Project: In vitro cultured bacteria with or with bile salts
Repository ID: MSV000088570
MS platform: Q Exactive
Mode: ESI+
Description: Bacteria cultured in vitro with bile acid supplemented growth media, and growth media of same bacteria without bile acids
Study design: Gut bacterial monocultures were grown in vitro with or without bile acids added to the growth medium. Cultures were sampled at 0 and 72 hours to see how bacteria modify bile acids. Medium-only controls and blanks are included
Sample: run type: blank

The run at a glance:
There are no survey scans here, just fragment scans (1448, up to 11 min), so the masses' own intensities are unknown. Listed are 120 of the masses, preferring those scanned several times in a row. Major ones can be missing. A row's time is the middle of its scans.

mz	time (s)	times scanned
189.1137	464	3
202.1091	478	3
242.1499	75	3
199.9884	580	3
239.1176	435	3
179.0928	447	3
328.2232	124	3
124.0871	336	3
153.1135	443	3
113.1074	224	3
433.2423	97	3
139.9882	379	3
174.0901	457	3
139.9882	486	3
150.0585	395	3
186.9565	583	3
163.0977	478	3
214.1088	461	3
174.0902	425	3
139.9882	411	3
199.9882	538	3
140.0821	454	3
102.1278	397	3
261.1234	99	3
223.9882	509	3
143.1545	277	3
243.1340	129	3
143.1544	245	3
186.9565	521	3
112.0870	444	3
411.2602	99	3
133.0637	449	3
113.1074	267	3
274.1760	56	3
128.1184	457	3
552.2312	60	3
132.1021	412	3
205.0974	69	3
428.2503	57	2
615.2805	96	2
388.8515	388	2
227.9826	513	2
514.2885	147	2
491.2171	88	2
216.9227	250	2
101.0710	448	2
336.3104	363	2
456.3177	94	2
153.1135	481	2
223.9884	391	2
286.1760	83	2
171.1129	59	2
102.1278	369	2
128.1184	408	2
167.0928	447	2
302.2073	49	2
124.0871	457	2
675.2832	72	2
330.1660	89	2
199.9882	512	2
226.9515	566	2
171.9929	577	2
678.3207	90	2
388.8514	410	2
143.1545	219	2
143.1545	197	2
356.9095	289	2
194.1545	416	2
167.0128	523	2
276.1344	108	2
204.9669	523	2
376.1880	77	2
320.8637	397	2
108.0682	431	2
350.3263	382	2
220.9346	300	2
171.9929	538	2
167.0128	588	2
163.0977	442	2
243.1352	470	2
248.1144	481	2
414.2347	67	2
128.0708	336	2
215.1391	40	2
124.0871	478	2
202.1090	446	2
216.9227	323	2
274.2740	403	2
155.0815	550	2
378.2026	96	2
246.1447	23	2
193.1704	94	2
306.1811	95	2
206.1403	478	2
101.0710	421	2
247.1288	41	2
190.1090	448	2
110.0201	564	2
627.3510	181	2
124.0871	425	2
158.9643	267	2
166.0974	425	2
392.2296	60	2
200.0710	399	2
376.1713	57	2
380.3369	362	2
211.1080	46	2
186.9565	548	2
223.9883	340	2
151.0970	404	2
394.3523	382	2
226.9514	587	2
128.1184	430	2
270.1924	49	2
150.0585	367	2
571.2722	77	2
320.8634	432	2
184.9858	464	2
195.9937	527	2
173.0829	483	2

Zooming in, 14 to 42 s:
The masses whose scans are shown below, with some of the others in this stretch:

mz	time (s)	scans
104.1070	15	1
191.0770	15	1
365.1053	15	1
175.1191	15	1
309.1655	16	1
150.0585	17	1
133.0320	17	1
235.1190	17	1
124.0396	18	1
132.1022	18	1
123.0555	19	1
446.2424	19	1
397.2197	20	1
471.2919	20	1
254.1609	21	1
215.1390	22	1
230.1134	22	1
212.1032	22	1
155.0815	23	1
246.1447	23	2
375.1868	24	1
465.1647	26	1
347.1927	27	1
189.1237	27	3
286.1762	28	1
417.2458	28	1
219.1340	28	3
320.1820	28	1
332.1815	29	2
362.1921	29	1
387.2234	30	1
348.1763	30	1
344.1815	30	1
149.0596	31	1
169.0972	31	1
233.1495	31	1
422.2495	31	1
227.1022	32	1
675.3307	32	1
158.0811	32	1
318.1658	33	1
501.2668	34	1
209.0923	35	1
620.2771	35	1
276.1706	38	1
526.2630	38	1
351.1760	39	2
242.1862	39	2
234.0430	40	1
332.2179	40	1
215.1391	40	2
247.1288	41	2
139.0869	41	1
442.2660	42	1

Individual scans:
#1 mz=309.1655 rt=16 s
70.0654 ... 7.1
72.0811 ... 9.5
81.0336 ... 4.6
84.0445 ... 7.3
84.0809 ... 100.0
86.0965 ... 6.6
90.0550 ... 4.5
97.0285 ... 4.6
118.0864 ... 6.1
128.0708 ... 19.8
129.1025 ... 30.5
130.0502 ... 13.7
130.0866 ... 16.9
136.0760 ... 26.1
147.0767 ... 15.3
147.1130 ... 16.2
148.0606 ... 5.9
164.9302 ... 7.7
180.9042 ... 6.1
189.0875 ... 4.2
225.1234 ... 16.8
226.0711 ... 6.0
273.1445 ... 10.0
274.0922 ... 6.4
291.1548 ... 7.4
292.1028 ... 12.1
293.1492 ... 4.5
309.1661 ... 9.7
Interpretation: C12H25N2O7+; most likely C12H24N2O7 as [M+H]+. No structure assigned. Estimated probability 0.88.
Peak formulas, by exact mass:
70.0654 C4H8N+
72.0811 C4H10N+
81.0336 C5H5O+
84.0445 C4H6NO+
84.0809 C5H10N+
86.0965 C5H12N+
90.0550 C3H8NO2+
97.0285 C5H5O2+
118.0864 C5H12NO2+
128.0708 C6H10NO2+
129.1025 C6H13N2O+
130.0502 C5H8NO3+
130.0866 C6H12NO2+
136.0760 C8H10NO+
147.0767 C5H11N2O3+
147.1130 C6H15N2O2+
148.0606 C5H10NO4+
189.0875 C7H13N2O4+
225.1234 C11H17N2O3+
273.1445 C12H21N2O5+ (2 H2O lost)
291.1548 C12H23N2O6+ (H2O lost)
309.1661 precursor

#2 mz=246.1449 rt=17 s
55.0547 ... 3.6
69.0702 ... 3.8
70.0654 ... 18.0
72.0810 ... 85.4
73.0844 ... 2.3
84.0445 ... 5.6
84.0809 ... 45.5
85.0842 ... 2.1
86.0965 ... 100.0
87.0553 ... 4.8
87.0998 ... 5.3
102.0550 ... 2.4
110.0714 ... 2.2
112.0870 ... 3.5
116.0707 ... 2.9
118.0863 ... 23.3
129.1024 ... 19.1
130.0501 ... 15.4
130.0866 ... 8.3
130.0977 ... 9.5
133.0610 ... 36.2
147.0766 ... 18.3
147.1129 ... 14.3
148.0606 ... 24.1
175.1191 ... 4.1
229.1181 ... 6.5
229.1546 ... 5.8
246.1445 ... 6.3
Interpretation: C10H20N3O4+; most likely C10H19N3O4 as [M+H]+. No structure assigned. Estimated probability 0.97. Class: Carboxylic acids and derivatives.
Peak formulas, by exact mass:
70.0654 C4H8N+
72.0810 C4H10N+
84.0445 C4H6NO+
84.0809 C5H10N+
86.0965 C5H12N+
87.0553 C3H7N2O+
118.0863 C5H12NO2+
129.1024 C6H13N2O+
130.0501 C5H8NO3+
130.0866 C6H12NO2+
130.0977 C5H12N3O+
133.0610 C4H9N2O3+
147.0766 C5H11N2O3+ (C5H9NO lost)
147.1129 C6H15N2O2+ (C4H5NO2 lost)
148.0606 C5H10NO4+ (C5H10N2 lost)
229.1181 C10H17N2O4+ (NH3 lost)
246.1445 precursor

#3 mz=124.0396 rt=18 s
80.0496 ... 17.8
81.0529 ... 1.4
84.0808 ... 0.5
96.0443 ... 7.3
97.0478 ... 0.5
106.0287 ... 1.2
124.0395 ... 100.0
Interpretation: Composition C6H6NO2+; not identified further. Estimated probability 1.00.
Peak formulas, by exact mass:
80.0496 C5H6N+ (CO2 lost)
96.0443 C5H6NO+ (CO lost)
106.0287 C6H4NO+ (H2O lost)
124.0395 precursor

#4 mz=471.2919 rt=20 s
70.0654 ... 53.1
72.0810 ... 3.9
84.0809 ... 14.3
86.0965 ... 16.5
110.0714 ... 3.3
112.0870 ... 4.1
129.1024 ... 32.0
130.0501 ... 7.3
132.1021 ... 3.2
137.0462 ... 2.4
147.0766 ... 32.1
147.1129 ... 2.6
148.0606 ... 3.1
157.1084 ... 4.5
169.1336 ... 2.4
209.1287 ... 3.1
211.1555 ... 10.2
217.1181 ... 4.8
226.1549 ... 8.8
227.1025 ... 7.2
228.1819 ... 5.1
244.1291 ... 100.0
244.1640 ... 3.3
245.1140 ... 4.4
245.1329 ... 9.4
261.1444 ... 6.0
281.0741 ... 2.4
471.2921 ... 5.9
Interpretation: C21H39N6O6+; most likely C21H38N6O6 as [M+H]+. No structure assigned. Estimated probability 0.97. Class: Carboxylic acids and derivatives.
Peak formulas, by exact mass:
70.0654 C4H8N+
84.0809 C5H10N+
86.0965 C5H12N+
112.0870 C5H10N3+
129.1024 C6H13N2O+
130.0501 C5H8NO3+
147.0766 C5H11N2O3+
157.1084 C6H13N4O+
211.1555 C10H19N4O+
217.1181 C9H17N2O4+
226.1549 C11H20N3O2+
227.1025 C10H15N2O4+
228.1819 C10H22N5O+
244.1291 C10H18N3O4+
261.1444 C11H21N2O5+
471.2921 precursor
Chance of each structure for C21H38N6O6 [M+H]+:
CC(C)C(NC(=O)C(N)CCCCN)C(=O)N1CCCC1C(=O)NC(CCC(N)=O)C(=O)O (in silico) 20%
other 80%

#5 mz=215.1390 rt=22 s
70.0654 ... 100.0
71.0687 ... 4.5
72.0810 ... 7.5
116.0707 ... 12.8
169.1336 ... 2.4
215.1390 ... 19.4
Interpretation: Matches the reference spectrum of H-Pro-Val-OH. Formula C10H18N2O3, ion [M+H]+, structure CC(C)C(NC(=O)C1CCCN1)C(=O)O.
Peak formulas, by exact mass:
70.0654 C4H8N+ pyrrolinium (proline/pyrrolidine immonium)
72.0810 C4H10N+ valine immonium
116.0707 C5H10NO2+ from *NC(C(=O)O)C(C)C
169.1336 C9H17N2O+ (CH2O2 lost)
215.1390 precursor

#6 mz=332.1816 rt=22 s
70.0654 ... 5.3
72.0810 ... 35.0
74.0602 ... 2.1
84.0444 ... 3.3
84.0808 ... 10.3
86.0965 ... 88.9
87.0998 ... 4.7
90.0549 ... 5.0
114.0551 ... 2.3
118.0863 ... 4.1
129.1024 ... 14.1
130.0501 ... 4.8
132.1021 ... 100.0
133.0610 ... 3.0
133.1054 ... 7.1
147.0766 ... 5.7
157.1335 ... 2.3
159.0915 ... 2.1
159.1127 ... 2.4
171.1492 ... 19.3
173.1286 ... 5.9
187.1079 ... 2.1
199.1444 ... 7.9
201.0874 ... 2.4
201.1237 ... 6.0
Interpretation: C14H26N3O6+; most likely C14H25N3O6 as [M+H]+. No structure assigned. Estimated probability 0.93.
Peak formulas, by exact mass:
70.0654 C4H8N+
72.0810 C4H10N+
84.0808 C5H10N+
86.0965 C5H12N+
90.0549 C3H8NO2+
118.0863 C5H12NO2+
129.1024 C6H13N2O+
130.0501 C5H8NO3+
132.1021 C6H14NO2+
147.0766 C5H11N2O3+
171.1492 C9H19N2O+
173.1286 C8H17N2O2+
199.1444 C10H19N2O2+
201.1237 C9H17N2O3+
Chance of each structure for C14H25N3O6 [M+H]+:
Glu-Ala-Ile, CCC(C)C(NC(=O)C(C)NC(=O)C(N)CCC(=O)O)C(=O)O 6%
Ala-Glu-Ile, CCC(C)C(NC(=O)C(CCC(=O)O)NC(=O)C(C)N)C(=O)O 5%
other 89%

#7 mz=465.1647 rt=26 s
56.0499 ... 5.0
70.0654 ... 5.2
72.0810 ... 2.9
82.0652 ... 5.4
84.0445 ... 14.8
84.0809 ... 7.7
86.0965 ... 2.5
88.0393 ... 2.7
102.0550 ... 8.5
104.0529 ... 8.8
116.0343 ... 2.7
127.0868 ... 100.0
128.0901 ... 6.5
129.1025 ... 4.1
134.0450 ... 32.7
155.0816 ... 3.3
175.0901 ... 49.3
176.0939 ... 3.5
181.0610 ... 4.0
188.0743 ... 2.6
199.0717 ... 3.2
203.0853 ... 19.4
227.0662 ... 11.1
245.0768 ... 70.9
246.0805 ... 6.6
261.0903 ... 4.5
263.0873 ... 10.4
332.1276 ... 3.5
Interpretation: C17H29N4O9S+; most likely C17H28N4O9S as [M+H]+. No structure assigned. Estimated probability 0.97.
Peak formulas, by exact mass:
56.0499 C3H6N+
70.0654 C4H8N+
82.0652 C5H8N+
84.0445 C4H6NO+
84.0809 C5H10N+
102.0550 C4H8NO2+
104.0529 C4H10NS+
127.0868 C6H11N2O+
129.1025 C6H13N2O+
134.0450 C4H8NO4+
175.0901 C7H15N2OS+
181.0610 C8H9N2O3+
227.0662 C9H11N2O5+
245.0768 C9H13N2O6+
261.0903 C10H17N2O4S+
263.0873 C9H15N2O7+
Chance of each structure for C17H28N4O9S [M+H]+:
CSCCC(NC(=O)C(C)N)C(=O)NC(CCC(=O)O)C(=O)NC(CC(=O)O)C(=O)O (in silico) 18%
other 82%

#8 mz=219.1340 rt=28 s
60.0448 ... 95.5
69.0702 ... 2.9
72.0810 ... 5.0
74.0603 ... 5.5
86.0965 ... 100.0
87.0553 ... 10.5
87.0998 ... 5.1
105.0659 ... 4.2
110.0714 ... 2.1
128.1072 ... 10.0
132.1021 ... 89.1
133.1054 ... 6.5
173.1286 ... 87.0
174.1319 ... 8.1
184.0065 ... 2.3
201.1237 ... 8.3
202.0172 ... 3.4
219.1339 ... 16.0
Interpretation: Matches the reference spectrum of Serylleucine. Formula C9H18N2O4, ion [M+H]+, structure CC(C)CC(NC(=O)C(N)CO)C(=O)O. The spectrum does not separate it from Ser-Ile (CCC(C)C(NC(=O)C(N)CO)C(=O)O).
Peak formulas, by exact mass:
60.0448 C2H6NO+
69.0702 C5H9+
72.0810 C4H10N+
74.0603 C3H8NO+
86.0965 C5H12N+
87.0553 C3H7N2O+
105.0659 C3H9N2O2+
128.1072 C7H14NO+ (C2H5NO3 lost)
132.1021 C6H14NO2+ (C3H5NO2 lost)
173.1286 C8H17N2O2+ (CH2O2 lost)
201.1237 C9H17N2O3+ (H2O lost)
219.1339 precursor

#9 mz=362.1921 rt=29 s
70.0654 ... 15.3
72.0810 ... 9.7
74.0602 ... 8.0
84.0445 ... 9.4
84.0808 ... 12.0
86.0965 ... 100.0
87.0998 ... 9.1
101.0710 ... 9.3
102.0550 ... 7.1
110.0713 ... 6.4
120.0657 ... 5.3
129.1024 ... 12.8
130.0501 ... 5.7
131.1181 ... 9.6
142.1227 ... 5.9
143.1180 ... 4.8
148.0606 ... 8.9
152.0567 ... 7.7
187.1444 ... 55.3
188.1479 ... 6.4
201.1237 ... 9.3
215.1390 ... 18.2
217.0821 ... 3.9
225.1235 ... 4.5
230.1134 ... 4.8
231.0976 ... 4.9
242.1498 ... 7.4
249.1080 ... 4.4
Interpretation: C15H28N3O7+; most likely C15H27N3O7 as [M+H]+. No structure assigned. Estimated probability 0.98.
Peak formulas, by exact mass:
70.0654 C4H8N+
72.0810 C4H10N+
74.0602 C3H8NO+
84.0445 C4H6NO+
84.0808 C5H10N+
86.0965 C5H12N+
101.0710 C4H9N2O+
102.0550 C4H8NO2+
110.0713 C5H8N3+
120.0657 C4H10NO3+
129.1024 C6H13N2O+
130.0501 C5H8NO3+
131.1181 C6H15N2O+
142.1227 C8H16NO+
143.1180 C7H15N2O+
148.0606 C5H10NO4+
187.1444 C9H19N2O2+
201.1237 C9H17N2O3+
215.1390 C10H19N2O3+
225.1235 C11H17N2O3+
230.1134 C9H16N3O4+
231.0976 C9H15N2O5+
242.1498 C11H20N3O3+
249.1080 C9H17N2O6+
Chance of each structure for C15H27N3O7 [M+H]+:
Leu-Thr-Glu, CC(C)CC(N)C(=O)NC(C(=O)NC(CCC(=O)O)C(=O)O)C(C)O 12%
Ile-Thr-Glu, CCC(C)C(N)C(=O)NC(C(=O)NC(CCC(=O)O)C(=O)O)C(C)O 9%
other 79%

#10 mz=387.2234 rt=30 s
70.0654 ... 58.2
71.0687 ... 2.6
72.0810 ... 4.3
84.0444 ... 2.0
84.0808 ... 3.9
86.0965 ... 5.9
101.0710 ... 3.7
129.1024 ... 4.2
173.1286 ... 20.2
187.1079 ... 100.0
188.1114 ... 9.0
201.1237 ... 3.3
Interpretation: C17H31N4O6+; most likely C17H30N4O6 as [M+H]+. No structure assigned. Estimated probability 0.99.
Peak formulas, by exact mass:
70.0654 C4H8N+
72.0810 C4H10N+
86.0965 C5H12N+
129.1024 C6H13N2O+
173.1286 C8H17N2O2+
187.1079 C8H15N2O3+
Chance of each structure for C17H30N4O6 [M+H]+:
CC(NC(=O)C1CCCN1C(=O)C(NC(=O)C(N)C(C)O)C(C)C)C(=O)O (in silico) 21%
other 79%

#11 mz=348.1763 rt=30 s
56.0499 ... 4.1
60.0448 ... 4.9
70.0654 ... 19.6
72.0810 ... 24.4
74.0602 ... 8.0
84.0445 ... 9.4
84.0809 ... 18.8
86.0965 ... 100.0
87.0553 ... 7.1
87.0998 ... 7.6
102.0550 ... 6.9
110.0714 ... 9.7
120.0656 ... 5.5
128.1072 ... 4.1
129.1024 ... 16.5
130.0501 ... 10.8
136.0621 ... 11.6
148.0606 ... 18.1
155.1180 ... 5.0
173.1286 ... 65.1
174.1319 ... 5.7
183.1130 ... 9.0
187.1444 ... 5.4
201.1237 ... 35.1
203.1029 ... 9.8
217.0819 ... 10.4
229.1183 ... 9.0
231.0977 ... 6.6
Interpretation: C14H26N3O7+; most likely C14H25N3O7 as [M+H]+. No structure assigned. Estimated probability 0.99.
Peak formulas, by exact mass:
56.0499 C3H6N+
60.0448 C2H6NO+
70.0654 C4H8N+
72.0810 C4H10N+
74.0602 C3H8NO+
84.0445 C4H6NO+
84.0809 C5H10N+
86.0965 C5H12N+
87.0553 C3H7N2O+
102.0550 C4H8NO2+
110.0714 C5H8N3+
120.0656 C4H10NO3+
128.1072 C7H14NO+
129.1024 C6H13N2O+
130.0501 C5H8NO3+
148.0606 C5H10NO4+
155.1180 C8H15N2O+
173.1286 C8H17N2O2+
183.1130 C9H15N2O2+
187.1444 C9H19N2O2+
201.1237 C9H17N2O3+
203.1029 C8H15N2O4+
217.0819 C8H13N2O5+
229.1183 C10H17N2O4+
231.0977 C9H15N2O5+
Chance of each structure for C14H25N3O7 [M+H]+:
Leu-Ser-Glu, CC(C)CC(N)C(=O)NC(CO)C(=O)NC(CCC(=O)O)C(=O)O 15%
other 85%

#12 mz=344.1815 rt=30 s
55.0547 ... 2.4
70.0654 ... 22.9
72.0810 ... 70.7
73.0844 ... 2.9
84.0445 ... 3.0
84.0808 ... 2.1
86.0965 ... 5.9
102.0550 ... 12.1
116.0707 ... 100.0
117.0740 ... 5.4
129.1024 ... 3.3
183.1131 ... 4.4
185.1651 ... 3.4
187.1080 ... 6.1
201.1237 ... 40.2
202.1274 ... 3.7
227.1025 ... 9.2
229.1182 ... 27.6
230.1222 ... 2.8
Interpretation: C15H26N3O6+; most likely C15H25N3O6 as [M+H]+. No structure assigned. Estimated probability 1.00. Class: Carboxylic acids and derivatives.
Peak formulas, by exact mass:
70.0654 C4H8N+
72.0810 C4H10N+
86.0965 C5H12N+
102.0550 C4H8NO2+
116.0707 C5H10NO2+
183.1131 C9H15N2O2+
187.1080 C8H15N2O3+
201.1237 C9H17N2O3+
227.1025 C10H15N2O4+
229.1182 C10H17N2O4+
Chance of each structure for C15H25N3O6 [M+H]+:
Val-Glu-Pro, CC(C)C(N)C(=O)NC(CCC(=O)O)C(=O)N1CCCC1C(=O)O 38%
Glu-Val-Pro, CC(C)C(NC(=O)C(N)CCC(=O)O)C(=O)N1CCCC1C(=O)O 11%
other 51%

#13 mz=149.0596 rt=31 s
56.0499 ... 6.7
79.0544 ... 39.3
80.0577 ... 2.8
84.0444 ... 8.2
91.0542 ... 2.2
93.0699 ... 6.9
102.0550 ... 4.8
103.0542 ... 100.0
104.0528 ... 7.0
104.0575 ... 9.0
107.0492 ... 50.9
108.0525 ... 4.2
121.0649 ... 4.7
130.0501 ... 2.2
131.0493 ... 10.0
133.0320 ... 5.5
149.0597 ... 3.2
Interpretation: C9H9O2+; most likely C9H8O2 as [M+H]+. No structure assigned. Estimated probability 0.99.
Peak formulas, by exact mass:
79.0544 C6H7+ (C3H2O2 lost)
93.0699 C7H9+ (C2O2 lost)
103.0542 C8H7+ (CH2O2 lost)
107.0492 C7H7O+ (C2H2O lost)
121.0649 C8H9O+ (CO lost)
131.0493 C9H7O+ (H2O lost)
149.0597 precursor

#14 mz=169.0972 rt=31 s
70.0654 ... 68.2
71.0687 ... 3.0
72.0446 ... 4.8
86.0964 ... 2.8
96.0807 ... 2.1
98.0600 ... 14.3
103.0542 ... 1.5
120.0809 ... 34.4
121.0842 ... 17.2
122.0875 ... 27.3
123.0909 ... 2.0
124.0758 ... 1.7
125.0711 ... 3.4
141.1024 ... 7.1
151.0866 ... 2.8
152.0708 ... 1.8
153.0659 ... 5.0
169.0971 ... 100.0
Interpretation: C8H13N2O2+; most likely C8H12N2O2 as [M+H]+. No structure assigned. Estimated probability 0.98.
Peak formulas, by exact mass:
70.0654 C4H8N+ (C4H5NO2 lost)
72.0446 C3H6NO+ (C5H7NO lost)
86.0964 C5H12N+ (C3HNO2 lost)
98.0600 C5H8NO+ (C3H5NO lost)
125.0711 C6H9N2O+ (C2H4O lost)
141.1024 C7H13N2O+ (CO lost)
151.0866 C8H11N2O+ (H2O lost)
153.0659 C7H9N2O2+ (CH4 lost)
169.0971 precursor
Chance of each structure for C8H12N2O2 [M+H]+:
Cyclo(-Ala-Pro), CC1N=C(O)C2CCCN2C1=O 48%
other 52%

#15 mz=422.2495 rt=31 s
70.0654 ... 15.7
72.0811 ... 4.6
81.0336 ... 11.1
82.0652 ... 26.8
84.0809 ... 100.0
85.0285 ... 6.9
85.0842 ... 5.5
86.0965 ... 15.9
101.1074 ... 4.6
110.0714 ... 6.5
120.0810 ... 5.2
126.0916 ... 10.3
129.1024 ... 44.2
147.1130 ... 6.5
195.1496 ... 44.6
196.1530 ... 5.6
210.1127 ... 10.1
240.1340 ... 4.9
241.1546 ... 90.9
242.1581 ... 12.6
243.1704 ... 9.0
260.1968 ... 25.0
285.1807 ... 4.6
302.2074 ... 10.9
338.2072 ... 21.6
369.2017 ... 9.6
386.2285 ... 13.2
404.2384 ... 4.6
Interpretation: C18H36N3O8+; most likely C18H35N3O8 as [M+H]+. No structure assigned. Estimated probability 0.81.
Peak formulas, by exact mass:
70.0654 C4H8N+
72.0811 C4H10N+
81.0336 C5H5O+
82.0652 C5H8N+
84.0809 C5H10N+
85.0285 C4H5O2+
86.0965 C5H12N+
101.1074 C5H13N2+
110.0714 C5H8N3+
120.0810 C8H10N+
126.0916 C7H12NO+
129.1024 C6H13N2O+
147.1130 C6H15N2O2+
195.1496 C11H19N2O+
210.1127 C11H16NO3+
241.1546 C12H21N2O3+
243.1704 C12H23N2O3+
260.1968 C12H26N3O3+
285.1807 C14H25N2O4+
302.2074 C14H28N3O4+
338.2072 C17H28N3O4+
369.2017 C18H29N2O6+ (2 H2O + NH3 lost)
386.2285 C18H32N3O6+ (2 H2O lost)
404.2384 C18H34N3O7+ (H2O lost)

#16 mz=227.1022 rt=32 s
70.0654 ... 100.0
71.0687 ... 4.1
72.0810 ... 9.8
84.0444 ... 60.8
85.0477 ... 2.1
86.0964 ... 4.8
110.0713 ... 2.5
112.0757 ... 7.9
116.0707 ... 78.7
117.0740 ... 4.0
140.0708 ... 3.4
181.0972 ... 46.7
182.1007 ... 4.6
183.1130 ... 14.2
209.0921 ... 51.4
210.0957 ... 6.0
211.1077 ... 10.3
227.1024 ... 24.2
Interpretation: [M+H]+ of PyroGlu-Pro (C10H14N2O4); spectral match. O=C1CCC(C(=O)N2CCCC2C(=O)O)N1.
Peak formulas, by exact mass:
70.0654 C4H8N+ pyrrolinium (proline/pyrrolidine immonium)
72.0810 C4H10N+
84.0444 C4H6NO+ from *C1CCC(=O)N1
86.0964 C5H12N+
116.0707 C5H10NO2+
181.0972 C9H13N2O2+ (CH2O2 lost)
209.0921 C10H13N2O3+ (H2O lost)
227.1024 precursor

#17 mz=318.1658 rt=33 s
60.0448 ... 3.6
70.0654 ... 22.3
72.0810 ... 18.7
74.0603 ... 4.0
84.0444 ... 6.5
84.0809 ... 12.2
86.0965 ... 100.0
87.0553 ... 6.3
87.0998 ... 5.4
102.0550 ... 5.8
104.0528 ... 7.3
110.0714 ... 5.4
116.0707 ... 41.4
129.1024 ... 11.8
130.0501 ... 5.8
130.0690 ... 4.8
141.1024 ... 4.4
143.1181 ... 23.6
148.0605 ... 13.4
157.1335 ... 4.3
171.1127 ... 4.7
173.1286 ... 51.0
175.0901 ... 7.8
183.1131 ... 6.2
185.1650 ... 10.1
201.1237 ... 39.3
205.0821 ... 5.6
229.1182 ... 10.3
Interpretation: C13H24N3O6+; most likely C13H23N3O6 as [M+H]+. No structure assigned. Estimated probability 0.96.
Peak formulas, by exact mass:
70.0654 C4H8N+
72.0810 C4H10N+
74.0603 C3H8NO+
84.0444 C4H6NO+
84.0809 C5H10N+
86.0965 C5H12N+
87.0553 C3H7N2O+
102.0550 C4H8NO2+
110.0714 C5H8N3+
116.0707 C5H10NO2+
129.1024 C6H13N2O+
130.0501 C5H8NO3+
141.1024 C7H13N2O+
143.1181 C7H15N2O+
148.0605 C5H10NO4+
157.1335 C8H17N2O+
171.1127 C8H15N2O2+
173.1286 C8H17N2O2+
183.1131 C9H15N2O2+
185.1650 C10H21N2O+
201.1237 C9H17N2O3+
205.0821 C7H13N2O5+
229.1182 C10H17N2O4+ (C3H7NO2 lost)

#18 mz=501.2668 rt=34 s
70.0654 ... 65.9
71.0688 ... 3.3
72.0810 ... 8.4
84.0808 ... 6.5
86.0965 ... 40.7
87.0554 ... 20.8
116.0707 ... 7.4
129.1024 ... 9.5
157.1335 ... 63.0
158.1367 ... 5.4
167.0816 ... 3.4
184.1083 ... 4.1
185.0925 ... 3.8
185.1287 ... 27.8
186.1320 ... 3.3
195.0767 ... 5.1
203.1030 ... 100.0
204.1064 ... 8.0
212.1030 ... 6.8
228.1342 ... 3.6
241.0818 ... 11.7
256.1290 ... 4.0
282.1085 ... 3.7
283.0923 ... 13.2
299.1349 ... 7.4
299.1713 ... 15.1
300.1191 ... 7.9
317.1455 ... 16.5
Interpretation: C21H37N6O8+; most likely C21H36N6O8 as [M+H]+. No structure assigned. Estimated probability 0.99. Class: Polypeptides.
Peak formulas, by exact mass:
70.0654 C4H8N+
72.0810 C4H10N+
84.0808 C5H10N+
86.0965 C5H12N+
87.0554 C3H7N2O+
116.0707 C5H10NO2+
129.1024 C6H13N2O+
157.1335 C8H17N2O+
184.1083 C8H14N3O2+
185.1287 C9H17N2O2+
195.0767 C9H11N2O3+
203.1030 C8H15N2O4+
212.1030 C9H14N3O3+
241.0818 C10H13N2O5+
283.0923 C12H15N2O6+
299.1349 C12H19N4O5+
299.1713 C13H23N4O4+
300.1191 C12H18N3O6+
317.1455 C12H21N4O6+
Chance of each structure for C21H36N6O8 [M+H]+:
CC(C)CC(NC(=O)C(C)N)C(=O)NC(CC(N)=O)C(=O)N1CCCC1C(=O)NC(CO)C(=O)O (in silico) 16%
CC(C)CC(NC(=O)C(C)N)C(=O)NC(CC(N)=O)C(=O)NC(CO)C(=O)N1CCCC1C(=O)O 3%
other 81%

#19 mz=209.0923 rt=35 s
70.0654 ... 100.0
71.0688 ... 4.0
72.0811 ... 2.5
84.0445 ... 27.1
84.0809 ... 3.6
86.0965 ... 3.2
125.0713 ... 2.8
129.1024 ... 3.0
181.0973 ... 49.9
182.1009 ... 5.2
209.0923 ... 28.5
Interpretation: Appears at about the same time as scan 16, and the two masses fit one molecule, C10H14N2O4, as [M+H]+ there and [M+H-H2O]+ here. So this ion is probably C10H13N2O3+.
Peak formulas, by exact mass:
70.0654 C4H8N+
84.0445 C4H6NO+
181.0973 C9H13N2O2+ (CO lost)
209.0923 precursor
Chance of each structure:
1,7-diazatricyclo[7.3.0.03,7]dodecane-2,6,8-trione, O=C1C2CCC(=O)N2C(=O)C2CCCN12 as [M+H]+ 21%
Cyclo(Pro-Glu), O=C(O)CCC1NC(=O)C2CCCN2C1=O as [M+H-H2O]+ 10%
PyroGlu-Pro, O=C1CCC(C(=O)N2CCCC2C(=O)O)N1 as [M+H-H2O]+ 6%
other 63%

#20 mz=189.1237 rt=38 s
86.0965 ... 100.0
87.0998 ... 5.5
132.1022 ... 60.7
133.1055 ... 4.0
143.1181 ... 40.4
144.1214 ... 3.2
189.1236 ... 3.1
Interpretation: Composition C8H17N2O3+; not identified further. Estimated probability 1.00.
Peak formulas, by exact mass:
86.0965 C5H12N+
132.1022 C6H14NO2+ (C2H3NO lost)
143.1181 C7H15N2O+ (CH2O2 lost)
189.1236 precursor

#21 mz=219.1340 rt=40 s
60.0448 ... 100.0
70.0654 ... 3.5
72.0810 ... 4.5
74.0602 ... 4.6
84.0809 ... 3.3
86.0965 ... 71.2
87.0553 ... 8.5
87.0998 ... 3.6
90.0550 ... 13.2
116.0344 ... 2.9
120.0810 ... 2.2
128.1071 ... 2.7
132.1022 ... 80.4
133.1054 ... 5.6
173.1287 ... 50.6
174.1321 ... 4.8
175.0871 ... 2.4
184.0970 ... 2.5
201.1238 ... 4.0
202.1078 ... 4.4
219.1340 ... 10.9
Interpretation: [M+H]+ of Serylleucine (C9H18N2O4); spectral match. CC(C)CC(NC(=O)C(N)CO)C(=O)O Could also be Ser-Ile (CCC(C)C(NC(=O)C(N)CO)C(=O)O).
Peak formulas, by exact mass:
60.0448 C2H6NO+
70.0654 C4H8N+
72.0810 C4H10N+
86.0965 C5H12N+
87.0553 C3H7N2O+
90.0550 C3H8NO2+
128.1071 C7H14NO+ (C2H5NO3 lost)
132.1022 C6H14NO2+ (C3H5NO2 lost)
173.1287 C8H17N2O2+ (CH2O2 lost)
184.0970 C9H14NO3+ (H2O + NH3 lost)
201.1238 C9H17N2O3+ (H2O lost)
202.1078 C9H16NO4+ (NH3 lost)
219.1340 precursor

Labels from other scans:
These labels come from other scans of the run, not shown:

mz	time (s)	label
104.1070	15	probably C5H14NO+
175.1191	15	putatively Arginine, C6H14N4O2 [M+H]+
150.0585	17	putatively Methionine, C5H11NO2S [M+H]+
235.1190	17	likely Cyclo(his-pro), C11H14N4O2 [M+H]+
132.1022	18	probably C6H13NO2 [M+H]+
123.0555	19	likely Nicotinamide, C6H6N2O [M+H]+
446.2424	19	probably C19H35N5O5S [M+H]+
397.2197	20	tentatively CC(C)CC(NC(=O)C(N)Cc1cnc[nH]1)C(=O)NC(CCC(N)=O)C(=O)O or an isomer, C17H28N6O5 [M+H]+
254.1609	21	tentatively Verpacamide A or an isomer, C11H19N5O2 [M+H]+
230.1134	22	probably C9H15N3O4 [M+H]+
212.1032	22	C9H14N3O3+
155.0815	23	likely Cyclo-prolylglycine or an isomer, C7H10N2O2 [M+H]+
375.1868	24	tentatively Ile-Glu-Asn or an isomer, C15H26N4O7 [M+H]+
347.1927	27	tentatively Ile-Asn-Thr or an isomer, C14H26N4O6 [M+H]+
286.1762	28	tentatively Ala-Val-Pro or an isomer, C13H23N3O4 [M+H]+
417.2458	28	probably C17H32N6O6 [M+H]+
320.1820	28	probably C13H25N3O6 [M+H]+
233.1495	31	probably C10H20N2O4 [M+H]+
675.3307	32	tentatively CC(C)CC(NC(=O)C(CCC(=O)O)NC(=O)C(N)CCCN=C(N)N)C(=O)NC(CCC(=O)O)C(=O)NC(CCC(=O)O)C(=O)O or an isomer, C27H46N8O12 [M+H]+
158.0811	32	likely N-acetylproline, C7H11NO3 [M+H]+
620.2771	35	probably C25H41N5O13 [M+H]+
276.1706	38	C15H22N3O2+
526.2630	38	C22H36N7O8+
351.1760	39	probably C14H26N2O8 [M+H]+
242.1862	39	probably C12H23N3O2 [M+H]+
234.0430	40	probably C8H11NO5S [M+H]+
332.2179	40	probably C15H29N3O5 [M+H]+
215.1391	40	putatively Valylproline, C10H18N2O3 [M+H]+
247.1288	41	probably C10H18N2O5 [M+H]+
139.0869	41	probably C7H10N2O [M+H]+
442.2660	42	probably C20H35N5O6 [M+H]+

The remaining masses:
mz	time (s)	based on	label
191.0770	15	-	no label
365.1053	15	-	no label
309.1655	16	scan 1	probably C12H24N2O7 [M+H]+
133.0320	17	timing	probably [M+H-NH3]+ of the molecule that gives 150.0585 (putatively Methionine)
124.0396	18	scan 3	C6H6NO2+
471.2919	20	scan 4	probably C21H38N6O6 [M+H]+
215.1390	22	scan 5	putatively H-Pro-Val-OH, C10H18N2O3 [M+H]+
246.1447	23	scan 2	probably C10H19N3O4 [M+H]+
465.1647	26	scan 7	probably C17H28N4O9S [M+H]+
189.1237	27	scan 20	C8H17N2O3+
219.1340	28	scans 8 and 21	putatively Serylleucine or an isomer, C9H18N2O4 [M+H]+
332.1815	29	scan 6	probably C14H25N3O6 [M+H]+
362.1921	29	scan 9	probably C15H27N3O7 [M+H]+
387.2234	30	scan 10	probably C17H30N4O6 [M+H]+
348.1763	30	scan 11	probably C14H25N3O7 [M+H]+
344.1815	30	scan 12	probably C15H25N3O6 [M+H]+
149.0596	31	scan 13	probably C9H8O2 [M+H]+
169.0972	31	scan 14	probably C8H12N2O2 [M+H]+
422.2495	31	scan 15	probably C18H35N3O8 [M+H]+
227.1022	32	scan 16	putatively PyroGlu-Pro, C10H14N2O4 [M+H]+
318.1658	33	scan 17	probably C13H23N3O6 [M+H]+
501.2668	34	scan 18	probably C21H36N6O8 [M+H]+
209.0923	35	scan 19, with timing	probably [M+H-H2O]+ of the molecule that gives 227.1022 (putatively PyroGlu-Pro)

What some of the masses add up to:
- At 17 s, 2 masses probably come from one molecule, putatively Methionine (C5H11NO2S): 150.0585 [M+H]+ and 133.0320 [M+H-NH3]+.
- At 32 s, 2 masses probably come from one molecule, putatively PyroGlu-Pro (C10H14N2O4): 227.1022 [M+H]+ and 209.0923 [M+H-H2O]+.